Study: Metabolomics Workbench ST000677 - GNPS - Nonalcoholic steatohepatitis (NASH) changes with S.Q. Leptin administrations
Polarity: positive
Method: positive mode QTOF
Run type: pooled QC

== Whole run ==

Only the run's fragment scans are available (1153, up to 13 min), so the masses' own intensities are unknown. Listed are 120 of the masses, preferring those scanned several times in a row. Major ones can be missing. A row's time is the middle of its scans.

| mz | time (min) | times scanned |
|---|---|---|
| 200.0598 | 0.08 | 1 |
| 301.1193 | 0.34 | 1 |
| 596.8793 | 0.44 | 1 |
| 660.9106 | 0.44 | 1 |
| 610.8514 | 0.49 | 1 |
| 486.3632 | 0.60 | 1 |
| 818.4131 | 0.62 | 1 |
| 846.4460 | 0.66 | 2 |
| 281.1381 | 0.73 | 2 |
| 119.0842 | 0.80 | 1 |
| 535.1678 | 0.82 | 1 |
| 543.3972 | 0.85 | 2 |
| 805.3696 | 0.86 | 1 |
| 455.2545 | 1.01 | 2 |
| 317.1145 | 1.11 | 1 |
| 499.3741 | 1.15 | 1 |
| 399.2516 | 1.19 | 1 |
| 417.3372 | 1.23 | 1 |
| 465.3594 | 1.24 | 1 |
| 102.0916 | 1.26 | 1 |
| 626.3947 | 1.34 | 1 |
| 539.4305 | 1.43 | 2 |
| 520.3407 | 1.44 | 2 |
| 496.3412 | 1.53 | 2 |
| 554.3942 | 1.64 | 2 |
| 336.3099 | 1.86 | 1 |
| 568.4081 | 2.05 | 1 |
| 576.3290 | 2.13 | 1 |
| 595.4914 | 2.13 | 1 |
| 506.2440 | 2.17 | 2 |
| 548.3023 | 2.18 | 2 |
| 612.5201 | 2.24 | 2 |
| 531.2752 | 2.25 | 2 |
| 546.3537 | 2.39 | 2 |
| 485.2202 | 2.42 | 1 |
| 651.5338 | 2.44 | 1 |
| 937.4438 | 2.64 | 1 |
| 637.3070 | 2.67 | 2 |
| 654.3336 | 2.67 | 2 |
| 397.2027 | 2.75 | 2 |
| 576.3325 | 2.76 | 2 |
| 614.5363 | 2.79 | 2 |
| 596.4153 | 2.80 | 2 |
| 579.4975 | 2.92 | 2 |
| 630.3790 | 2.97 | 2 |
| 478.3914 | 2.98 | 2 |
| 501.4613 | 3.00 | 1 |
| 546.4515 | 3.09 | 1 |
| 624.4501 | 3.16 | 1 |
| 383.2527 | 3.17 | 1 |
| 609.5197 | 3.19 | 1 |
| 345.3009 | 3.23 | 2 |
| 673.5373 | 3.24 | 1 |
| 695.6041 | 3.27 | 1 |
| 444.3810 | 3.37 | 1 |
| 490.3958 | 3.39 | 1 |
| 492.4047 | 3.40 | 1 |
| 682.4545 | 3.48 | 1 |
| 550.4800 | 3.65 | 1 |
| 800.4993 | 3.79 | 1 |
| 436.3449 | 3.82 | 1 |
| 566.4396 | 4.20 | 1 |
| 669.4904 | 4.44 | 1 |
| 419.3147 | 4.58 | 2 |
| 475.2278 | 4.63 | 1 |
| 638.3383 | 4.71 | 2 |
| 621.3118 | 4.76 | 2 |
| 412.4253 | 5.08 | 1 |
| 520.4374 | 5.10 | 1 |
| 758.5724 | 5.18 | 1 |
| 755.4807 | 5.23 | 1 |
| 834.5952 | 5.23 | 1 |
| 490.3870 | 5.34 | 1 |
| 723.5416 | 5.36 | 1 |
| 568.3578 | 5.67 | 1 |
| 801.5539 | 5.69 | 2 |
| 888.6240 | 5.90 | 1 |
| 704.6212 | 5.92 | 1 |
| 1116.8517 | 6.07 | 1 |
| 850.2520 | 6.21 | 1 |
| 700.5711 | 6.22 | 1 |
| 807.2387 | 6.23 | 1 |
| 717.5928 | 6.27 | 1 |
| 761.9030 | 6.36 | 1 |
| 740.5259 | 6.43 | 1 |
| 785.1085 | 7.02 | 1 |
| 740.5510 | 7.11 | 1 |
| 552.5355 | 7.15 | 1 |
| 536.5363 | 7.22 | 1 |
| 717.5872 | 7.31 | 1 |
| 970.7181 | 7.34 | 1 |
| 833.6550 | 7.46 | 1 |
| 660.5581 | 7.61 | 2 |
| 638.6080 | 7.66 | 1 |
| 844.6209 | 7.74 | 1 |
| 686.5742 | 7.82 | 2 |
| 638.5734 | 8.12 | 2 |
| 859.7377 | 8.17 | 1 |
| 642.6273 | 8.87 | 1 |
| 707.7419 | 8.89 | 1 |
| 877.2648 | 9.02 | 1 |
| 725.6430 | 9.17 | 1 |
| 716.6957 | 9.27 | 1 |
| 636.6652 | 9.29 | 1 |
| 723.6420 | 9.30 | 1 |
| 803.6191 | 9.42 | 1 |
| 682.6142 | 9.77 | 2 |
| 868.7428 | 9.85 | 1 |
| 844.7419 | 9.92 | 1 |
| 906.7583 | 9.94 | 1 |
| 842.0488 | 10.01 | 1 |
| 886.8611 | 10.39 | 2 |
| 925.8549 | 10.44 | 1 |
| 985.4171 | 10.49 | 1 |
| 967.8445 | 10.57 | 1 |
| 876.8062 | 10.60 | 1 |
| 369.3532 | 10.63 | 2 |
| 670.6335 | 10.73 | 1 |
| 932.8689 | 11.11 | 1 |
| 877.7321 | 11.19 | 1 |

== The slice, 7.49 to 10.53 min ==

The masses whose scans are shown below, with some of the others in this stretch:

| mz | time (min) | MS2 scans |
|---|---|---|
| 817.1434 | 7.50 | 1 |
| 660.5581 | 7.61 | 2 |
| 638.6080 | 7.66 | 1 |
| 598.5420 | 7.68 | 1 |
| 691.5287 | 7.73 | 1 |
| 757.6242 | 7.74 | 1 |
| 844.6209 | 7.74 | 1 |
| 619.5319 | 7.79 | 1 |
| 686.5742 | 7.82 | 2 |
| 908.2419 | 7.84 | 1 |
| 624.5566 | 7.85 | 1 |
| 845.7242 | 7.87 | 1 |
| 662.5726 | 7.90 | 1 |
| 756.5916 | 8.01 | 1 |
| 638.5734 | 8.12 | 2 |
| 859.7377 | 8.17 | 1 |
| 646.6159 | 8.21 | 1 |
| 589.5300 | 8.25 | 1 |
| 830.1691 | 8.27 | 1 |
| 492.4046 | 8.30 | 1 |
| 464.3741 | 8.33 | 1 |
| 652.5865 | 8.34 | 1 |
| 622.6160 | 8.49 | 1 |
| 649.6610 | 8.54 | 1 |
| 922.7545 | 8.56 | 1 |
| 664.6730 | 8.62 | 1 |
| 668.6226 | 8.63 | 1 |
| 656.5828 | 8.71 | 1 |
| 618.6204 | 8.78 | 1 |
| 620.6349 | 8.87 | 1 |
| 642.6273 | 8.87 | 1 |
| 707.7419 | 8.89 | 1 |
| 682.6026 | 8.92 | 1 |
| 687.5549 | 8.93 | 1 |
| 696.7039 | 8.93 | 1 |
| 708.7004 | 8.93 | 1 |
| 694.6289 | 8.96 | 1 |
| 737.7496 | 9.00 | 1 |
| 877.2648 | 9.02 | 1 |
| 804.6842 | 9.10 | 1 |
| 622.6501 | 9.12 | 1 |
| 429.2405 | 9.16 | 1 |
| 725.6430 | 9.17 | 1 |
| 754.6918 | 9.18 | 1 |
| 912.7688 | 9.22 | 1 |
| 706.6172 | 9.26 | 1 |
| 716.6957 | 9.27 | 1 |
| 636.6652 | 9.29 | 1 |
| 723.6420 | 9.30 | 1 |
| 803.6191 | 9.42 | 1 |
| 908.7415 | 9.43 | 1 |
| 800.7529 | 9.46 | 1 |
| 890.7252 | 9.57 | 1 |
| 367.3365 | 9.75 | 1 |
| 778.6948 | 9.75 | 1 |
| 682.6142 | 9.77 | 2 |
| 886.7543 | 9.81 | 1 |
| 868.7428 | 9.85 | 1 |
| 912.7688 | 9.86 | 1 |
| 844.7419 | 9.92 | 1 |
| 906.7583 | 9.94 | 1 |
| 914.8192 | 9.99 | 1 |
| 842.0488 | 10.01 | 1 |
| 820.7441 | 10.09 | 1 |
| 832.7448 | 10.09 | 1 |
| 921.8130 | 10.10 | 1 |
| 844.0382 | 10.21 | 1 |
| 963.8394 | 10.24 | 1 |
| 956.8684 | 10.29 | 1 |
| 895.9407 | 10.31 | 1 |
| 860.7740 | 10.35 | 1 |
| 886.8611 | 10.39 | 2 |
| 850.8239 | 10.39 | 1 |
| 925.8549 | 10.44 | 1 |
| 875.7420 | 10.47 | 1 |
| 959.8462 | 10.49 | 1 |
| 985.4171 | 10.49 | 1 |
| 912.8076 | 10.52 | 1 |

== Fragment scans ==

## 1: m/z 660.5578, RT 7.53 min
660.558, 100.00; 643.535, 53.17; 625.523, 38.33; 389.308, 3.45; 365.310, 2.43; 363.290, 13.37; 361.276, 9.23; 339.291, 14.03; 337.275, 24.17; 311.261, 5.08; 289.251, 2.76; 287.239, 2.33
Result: Composition C41H74NO5+; not identified further. A better scan would help confirm this.

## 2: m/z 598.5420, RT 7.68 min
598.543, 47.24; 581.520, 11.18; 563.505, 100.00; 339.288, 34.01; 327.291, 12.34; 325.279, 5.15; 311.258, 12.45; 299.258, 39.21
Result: [M+NH4]+ of DG 33:1, C36H68O5 (rule-based lipid annotation).
Fragment ions:
  299.258: C18H35O3+
  311.258: C19H35O3+
  339.288: C21H39O3+
  563.505: C36H67O4+
  598.543: C36H72NO5+ (precursor)

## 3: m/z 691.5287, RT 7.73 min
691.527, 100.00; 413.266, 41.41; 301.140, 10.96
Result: Tentative composition C43H72NaO5+.
Fragment ions:
  301.140: C16H22NaO4+
  691.527: C43H72NaO5+ (precursor)

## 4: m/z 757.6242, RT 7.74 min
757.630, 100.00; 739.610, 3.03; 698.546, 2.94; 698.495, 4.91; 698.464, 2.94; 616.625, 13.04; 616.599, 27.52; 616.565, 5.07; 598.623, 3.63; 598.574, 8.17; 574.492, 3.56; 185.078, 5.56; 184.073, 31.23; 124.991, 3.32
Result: Tentative composition C43H86N2O6P+. Estimated probability 0.85. Likely class: Sphingolipids.
Fragment ions:
  184.073: C5H15NO4P+
  574.492: C33H69NO4P+
  616.565: C40H74NO3+
  616.599: C41H78NO2+
  698.546: C40H77NO6P+
  739.610: C43H84N2O5P+

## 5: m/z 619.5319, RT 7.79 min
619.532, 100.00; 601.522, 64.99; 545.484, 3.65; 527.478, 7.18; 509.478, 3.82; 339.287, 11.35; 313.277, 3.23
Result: Likely formula C39H70O5 ([M+H]+, ion C39H71O5+). Estimated probability 0.99.
Fragment ions:
  339.287: C21H39O3+
  601.522: C39H69O4+
  619.532: C39H71O5+ (precursor)

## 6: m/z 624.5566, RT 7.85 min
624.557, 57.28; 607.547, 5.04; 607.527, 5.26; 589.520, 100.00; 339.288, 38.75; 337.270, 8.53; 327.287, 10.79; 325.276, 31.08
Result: Composition C38H74NO5+; not identified further. Estimated probability 1.00. Likely class: Glycerolipids.
Fragment ions:
  325.276: C23H35N+•
  327.287: C20H39O3+
  339.288: C21H39O3+
  589.520: C38H69O4+
  607.527: C38H71O5+
  624.557: C38H74NO5+ (precursor)

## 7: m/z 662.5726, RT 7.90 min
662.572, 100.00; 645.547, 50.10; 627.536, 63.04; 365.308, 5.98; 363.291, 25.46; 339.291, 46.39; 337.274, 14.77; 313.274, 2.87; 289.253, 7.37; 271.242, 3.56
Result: Composition C41H76NO5+; not identified further. Estimated probability 0.99. Likely class: Glycerolipids.
Fragment ions:
  271.242: C20H31+
  289.253: C20H33O+
  313.274: C19H37O3+
  337.274: C21H37O3+
  339.291: C24H37N+•
  627.536: C41H71O4+
  645.547: C41H73O5+
  662.572: C41H76NO5+ (precursor)

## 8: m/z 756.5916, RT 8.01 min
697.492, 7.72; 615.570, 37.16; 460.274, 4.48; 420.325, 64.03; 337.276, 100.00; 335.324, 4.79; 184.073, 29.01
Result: Composition C43H83NO7P+; not identified further. Estimated probability 1.00. Likely class: Glycerophospholipids.
Fragment ions:
  184.073: C5H15NO4P+
  420.325: C22H47NO4P+
  615.570: C41H75O3+

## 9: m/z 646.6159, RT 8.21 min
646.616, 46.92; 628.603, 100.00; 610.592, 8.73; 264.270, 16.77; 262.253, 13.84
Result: Composition C42H80NO3+; not identified further. Estimated probability 0.99.
Fragment ions:
  262.253: C18H32N+
  264.270: C18H34N+
  610.592: C42H76NO+
  628.603: C42H78NO2+
  646.616: C42H80NO3+ (precursor)

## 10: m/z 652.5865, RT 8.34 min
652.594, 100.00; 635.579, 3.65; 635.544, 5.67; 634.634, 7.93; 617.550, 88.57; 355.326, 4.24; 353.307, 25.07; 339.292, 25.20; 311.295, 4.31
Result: Level 4: C40H78NO5+.
Fragment ions:
  311.295: C20H39O2+
  339.292: C24H37N+•
  353.307: C25H39N+•
  617.550: C40H73O4+

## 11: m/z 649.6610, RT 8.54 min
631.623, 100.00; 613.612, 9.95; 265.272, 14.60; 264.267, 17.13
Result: Formula candidates: C42H85N2O2+ 0.26.

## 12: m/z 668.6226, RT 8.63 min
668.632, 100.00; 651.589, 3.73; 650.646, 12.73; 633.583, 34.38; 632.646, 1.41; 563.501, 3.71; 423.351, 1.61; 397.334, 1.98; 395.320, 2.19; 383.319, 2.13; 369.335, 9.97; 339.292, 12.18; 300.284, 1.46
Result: Precursor ion composition C41H82NO5+; no structure assigned.
Fragment ions:
  339.292: C24H37N+•
  369.335: C23H45O3+
  633.583: C41H77O4+
  651.589: C41H79O5+

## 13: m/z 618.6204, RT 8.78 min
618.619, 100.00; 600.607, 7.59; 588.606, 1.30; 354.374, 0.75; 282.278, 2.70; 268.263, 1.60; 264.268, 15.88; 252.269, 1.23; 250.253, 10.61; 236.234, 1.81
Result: Cer 41:1;O2, C41H81NO3, [M+H-H2O]+; ceramide by its class-specific fragments.
Fragment ions:
  250.253: C17H32N+
  252.269: C17H34N+
  264.268: C18H34N+
  268.263: C17H34NO+
  282.278: C18H36NO+
  354.374: C23H48NO+
  588.606: C40H78NO+
  600.607: C41H78NO+
  618.619: C41H80NO2+ (precursor)

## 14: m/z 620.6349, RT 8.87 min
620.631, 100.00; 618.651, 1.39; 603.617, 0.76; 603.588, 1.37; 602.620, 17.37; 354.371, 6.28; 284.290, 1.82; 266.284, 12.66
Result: Composition C41H82NO2+; not identified further. Estimated probability 1.00. Likely class: Sphingolipids.
Structure candidates for C41H81NO2 [M+H]+, most likely first:
  21% CCCCCCCCCCCCCC=CC(O)C(C)NC(=O)CCCCCCCCCCCCCCCCCCCCCC (in silico)
  79% not listed
Fragment ions:
  266.284: C18H36N+
  354.371: C23H48NO+
  602.620: C41H80NO+
  620.631: C41H82NO2+ (precursor)

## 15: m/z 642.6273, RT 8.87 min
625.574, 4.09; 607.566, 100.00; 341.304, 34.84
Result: Reads as inorganic or metal-containing ion. Estimated probability 0.80.

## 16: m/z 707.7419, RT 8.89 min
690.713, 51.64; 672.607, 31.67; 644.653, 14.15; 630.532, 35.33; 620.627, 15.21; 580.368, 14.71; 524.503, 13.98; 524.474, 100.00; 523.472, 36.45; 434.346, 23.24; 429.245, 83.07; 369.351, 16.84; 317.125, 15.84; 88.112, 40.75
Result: Neutral losses: NH3 to 690.713. By mass alone: 88.112 C5H14N+.

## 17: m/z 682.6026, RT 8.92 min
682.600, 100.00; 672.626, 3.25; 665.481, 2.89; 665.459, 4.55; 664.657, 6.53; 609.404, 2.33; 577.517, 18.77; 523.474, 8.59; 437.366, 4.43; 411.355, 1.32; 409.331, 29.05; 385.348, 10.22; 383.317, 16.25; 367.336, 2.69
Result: Lipid: TG 38:1 (C41H76O6, [M+NH4]+). Only the total of carbons and double bonds is known.
Fragment ions:
  367.336: C27H43+
  383.317: C23H43O4+
  409.331: C25H45O4+
  523.474: C33H63O4+
  577.517: C37H69O4+
  682.600: C41H80NO6+ (precursor)

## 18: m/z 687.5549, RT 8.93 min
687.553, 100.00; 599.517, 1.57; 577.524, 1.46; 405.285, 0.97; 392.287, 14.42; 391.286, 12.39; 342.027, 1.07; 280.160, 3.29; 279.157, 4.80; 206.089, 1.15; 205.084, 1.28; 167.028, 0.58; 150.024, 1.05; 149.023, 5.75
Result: Appears at about the same time as scan 17, and together they fit one molecule, C41H76O6, as [M+NH4]+ there and [M+Na]+ here. That would make the ion C41H76NaO6+.
Fragment ions:
  149.023: C8H5O3+
  205.084: C10H14NaO3+
  391.286: C24H39O4+
  687.553: C41H76NaO6+ (precursor)

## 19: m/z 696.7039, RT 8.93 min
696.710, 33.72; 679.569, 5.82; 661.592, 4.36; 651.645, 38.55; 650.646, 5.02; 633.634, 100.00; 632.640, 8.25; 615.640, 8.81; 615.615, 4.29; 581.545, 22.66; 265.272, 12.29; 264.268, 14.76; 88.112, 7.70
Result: Neutral losses: C2H7N to 651.645. Formula candidates: C48H90NO+ 0.77. Under C48H90NO+: peaks explained: 651.645 C46H83O+, 633.634 C46H81+, 615.640 C43H83O+, 264.268 C18H34N+.

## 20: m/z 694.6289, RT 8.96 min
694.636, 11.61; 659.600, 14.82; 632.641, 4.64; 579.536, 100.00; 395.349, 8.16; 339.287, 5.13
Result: Reads as inorganic or metal-containing ion. Estimated probability 0.80.

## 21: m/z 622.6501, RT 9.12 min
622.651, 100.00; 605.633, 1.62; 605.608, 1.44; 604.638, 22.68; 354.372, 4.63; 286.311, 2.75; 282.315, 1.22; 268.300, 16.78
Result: Likely formula C41H83NO2 ([M+H]+, ion C41H84NO2+). Estimated probability 0.97. Likely class: Fatty Acyls.
Structure candidates for C41H83NO2 [M+H]+, most likely first:
  19% CCCCCCCCCCCCCCCCCCCCCCC(=O)NC(C)C(O)CCCCCCCCCCCCCCC (in silico)
  81% not listed
Fragment ions:
  268.300: C18H38N+
  282.315: C19H40N+
  286.311: C18H40NO+
  354.372: C23H48NO+
  604.638: C41H82NO+
  622.651: C41H84NO2+ (precursor)

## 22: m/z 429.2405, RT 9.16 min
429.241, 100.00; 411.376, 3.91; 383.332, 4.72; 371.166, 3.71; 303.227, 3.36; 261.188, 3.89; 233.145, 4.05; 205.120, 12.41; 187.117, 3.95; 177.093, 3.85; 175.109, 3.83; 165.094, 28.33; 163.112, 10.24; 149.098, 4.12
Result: By mass alone: 163.112 C11H15O+.

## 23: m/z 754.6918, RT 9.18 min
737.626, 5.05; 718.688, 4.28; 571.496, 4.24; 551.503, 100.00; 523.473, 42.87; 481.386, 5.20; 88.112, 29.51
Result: Composition C46H92NO6+; not identified further. Estimated probability 0.99.
Fragment ions:
  523.473: C33H63O4+
  551.503: C35H67O4+
  571.496: C34H67O6+

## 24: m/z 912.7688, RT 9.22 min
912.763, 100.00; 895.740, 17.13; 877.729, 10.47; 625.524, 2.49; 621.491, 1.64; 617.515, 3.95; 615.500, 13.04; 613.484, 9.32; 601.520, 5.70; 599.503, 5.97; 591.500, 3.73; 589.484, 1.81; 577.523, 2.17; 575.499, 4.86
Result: Composition C57H102NO7+; not identified further. Estimated probability 1.00. Likely class: Glycerolipids.
Fragment ions:
  575.499: C37H67O4+
  577.523: C40H67NO+•
  589.484: C37H65O5+
  599.503: C39H67O4+
  601.520: C39H69O4+
  613.484: C39H65O5+
  615.500: C39H67O5+
  617.515: C39H69O5+
  877.729: C57H97O6+
  895.740: C57H99O7+
  912.763: C57H102NO7+ (precursor)

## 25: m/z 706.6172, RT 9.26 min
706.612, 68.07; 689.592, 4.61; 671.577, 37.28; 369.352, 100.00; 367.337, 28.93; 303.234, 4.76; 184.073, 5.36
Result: Lipid CE 20:4;O (C47H76O3, [M+NH4]+); chains and positions are not fixed. Estimated probability 0.96.
Fragment ions:
  367.337: C27H43+
  369.352: C27H45+
  671.577: C47H75O2+
  706.612: C47H80NO3+ (precursor)

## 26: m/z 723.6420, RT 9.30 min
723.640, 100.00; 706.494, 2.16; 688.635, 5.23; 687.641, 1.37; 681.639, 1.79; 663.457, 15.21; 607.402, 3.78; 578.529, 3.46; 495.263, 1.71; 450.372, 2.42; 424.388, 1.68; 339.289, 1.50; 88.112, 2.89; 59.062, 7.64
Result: Tentative composition C47H83N2O3+. Another ion of the same compound would help confirm this.

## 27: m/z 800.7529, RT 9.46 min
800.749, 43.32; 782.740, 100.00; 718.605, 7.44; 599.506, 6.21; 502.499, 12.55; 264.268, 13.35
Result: Likely formula C52H97NO4 ([M+H]+, ion C52H98NO4+). Estimated probability 0.90.
Structure candidates for C52H97NO4 [M+H]+, most likely first:
  18% CCCCCC=CCC=CCCCCCCCC(=O)OCC(NC(=O)CCCCCCCCCCCCCCC)C(O)C=CCCCCCCCCCCCCC (in silico)
  82% not listed
Fragment ions:
  264.268: C18H34N+
  502.499: C34H64NO+
  782.740: C52H96NO3+
  800.749: C52H98NO4+ (precursor)

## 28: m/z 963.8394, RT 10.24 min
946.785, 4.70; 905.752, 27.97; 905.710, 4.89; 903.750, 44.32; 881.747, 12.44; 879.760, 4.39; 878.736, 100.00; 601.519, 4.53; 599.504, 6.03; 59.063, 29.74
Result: Tentative composition C63H111O6+. Another ion of the same compound would help confirm this. Estimated probability 0.51.
Fragment ions:
  599.504: C39H67O4+
  601.519: C39H69O4+
  878.736: C57H98O6+•
  879.760: C61H99O3+
  905.752: C59H101O6+

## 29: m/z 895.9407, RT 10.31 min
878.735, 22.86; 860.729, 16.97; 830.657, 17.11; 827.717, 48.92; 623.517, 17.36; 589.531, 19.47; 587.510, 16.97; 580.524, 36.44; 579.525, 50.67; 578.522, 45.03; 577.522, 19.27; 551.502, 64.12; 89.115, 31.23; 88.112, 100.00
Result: By mass alone: 88.112 C5H14N+.

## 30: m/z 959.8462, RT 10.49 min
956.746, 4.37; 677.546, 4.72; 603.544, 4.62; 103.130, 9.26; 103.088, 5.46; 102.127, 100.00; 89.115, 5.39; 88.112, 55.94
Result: By mass alone: 103.088 C4H11N2O+, 102.127 C6H16N+, 88.112 C5H14N+.

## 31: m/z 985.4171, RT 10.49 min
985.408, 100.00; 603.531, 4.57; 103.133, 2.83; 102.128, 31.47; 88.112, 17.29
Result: By mass alone: 102.128 C6H16N+, 88.112 C5H14N+.

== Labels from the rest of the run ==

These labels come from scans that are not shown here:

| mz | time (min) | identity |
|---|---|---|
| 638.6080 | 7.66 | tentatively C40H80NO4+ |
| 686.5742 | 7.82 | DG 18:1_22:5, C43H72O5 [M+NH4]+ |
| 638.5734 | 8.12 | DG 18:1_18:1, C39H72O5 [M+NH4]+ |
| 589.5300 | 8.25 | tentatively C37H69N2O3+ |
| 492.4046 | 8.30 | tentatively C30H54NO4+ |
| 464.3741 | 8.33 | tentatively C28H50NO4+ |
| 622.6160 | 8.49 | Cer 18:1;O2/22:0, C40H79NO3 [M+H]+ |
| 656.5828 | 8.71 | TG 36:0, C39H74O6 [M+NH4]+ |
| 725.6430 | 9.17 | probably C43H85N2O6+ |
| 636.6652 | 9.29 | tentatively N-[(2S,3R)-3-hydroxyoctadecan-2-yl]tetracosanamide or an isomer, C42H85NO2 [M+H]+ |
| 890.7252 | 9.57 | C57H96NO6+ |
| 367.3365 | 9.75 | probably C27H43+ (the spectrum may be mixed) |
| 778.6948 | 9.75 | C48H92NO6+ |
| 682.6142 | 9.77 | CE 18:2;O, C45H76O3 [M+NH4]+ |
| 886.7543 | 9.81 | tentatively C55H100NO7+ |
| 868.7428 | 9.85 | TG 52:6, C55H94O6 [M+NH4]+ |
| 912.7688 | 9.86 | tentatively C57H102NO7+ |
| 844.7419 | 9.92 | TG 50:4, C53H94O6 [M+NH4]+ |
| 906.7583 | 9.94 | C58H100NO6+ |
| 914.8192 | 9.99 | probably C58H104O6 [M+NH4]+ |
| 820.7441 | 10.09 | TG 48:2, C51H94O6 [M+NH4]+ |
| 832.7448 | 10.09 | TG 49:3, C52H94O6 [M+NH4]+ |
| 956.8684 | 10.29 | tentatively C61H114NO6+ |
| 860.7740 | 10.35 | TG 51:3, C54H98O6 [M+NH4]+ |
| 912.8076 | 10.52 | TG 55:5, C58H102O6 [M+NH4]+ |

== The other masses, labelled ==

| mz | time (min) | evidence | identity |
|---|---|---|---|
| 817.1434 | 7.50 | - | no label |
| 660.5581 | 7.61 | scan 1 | probably C41H74NO5+ |
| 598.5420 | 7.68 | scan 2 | DG 33:1, C36H68O5 [M+NH4]+ |
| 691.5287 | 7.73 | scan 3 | tentatively C43H72NaO5+ |
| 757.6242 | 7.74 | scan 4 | tentatively C43H86N2O6P+ |
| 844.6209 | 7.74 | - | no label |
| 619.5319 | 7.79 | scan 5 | probably C39H70O5 [M+H]+ |
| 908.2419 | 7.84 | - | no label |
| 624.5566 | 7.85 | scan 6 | C38H74NO5+ |
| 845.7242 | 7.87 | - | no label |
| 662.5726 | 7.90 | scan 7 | C41H76NO5+ |
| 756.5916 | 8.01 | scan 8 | C43H83NO7P+ |
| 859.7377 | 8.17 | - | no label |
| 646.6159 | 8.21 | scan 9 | C42H80NO3+ |
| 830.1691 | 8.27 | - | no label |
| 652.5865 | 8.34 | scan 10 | C40H78NO5+ |
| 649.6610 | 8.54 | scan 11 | no label |
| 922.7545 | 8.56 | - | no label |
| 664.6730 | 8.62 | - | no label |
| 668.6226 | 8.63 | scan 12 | C41H82NO5+ |
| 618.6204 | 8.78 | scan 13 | Cer 41:1;O2, C41H81NO3 [M+H-H2O]+ |
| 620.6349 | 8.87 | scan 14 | C41H82NO2+ |
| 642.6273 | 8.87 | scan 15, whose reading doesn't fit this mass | no label |
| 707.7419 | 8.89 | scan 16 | no label |
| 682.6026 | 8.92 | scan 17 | TG 38:1, C41H76O6 [M+NH4]+ |
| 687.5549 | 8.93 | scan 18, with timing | probably [M+Na]+ of the molecule that gives 682.6026 (TG 38:1) |
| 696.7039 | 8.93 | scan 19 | no label |
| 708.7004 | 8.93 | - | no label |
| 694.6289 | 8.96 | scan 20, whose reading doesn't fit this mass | no label |
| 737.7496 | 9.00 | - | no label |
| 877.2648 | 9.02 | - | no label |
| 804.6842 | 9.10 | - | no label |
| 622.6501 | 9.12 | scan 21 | probably C41H83NO2 [M+H]+ |
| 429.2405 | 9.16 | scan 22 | no label |
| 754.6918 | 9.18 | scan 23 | C46H92NO6+ |
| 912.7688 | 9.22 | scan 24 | C57H102NO7+ |
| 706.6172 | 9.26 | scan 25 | CE 20:4;O, C47H76O3 [M+NH4]+ |
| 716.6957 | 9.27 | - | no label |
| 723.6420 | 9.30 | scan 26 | tentatively C47H83N2O3+ |
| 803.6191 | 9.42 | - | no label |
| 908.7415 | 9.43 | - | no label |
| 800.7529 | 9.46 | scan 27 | probably C52H97NO4 [M+H]+ |
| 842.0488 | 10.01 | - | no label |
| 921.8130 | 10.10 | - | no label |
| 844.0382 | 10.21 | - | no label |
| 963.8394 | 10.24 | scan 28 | tentatively C63H111O6+ |
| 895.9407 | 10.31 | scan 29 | no label |
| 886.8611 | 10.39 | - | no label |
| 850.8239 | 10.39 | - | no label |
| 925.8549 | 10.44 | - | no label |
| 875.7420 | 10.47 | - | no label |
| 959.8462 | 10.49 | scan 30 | no label |
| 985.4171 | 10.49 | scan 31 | no label |

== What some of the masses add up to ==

- At 8.92 min, 2 masses probably come from one molecule, TG 38:1 (C41H76O6): 682.6026 [M+NH4]+ and 687.5549 [M+Na]+.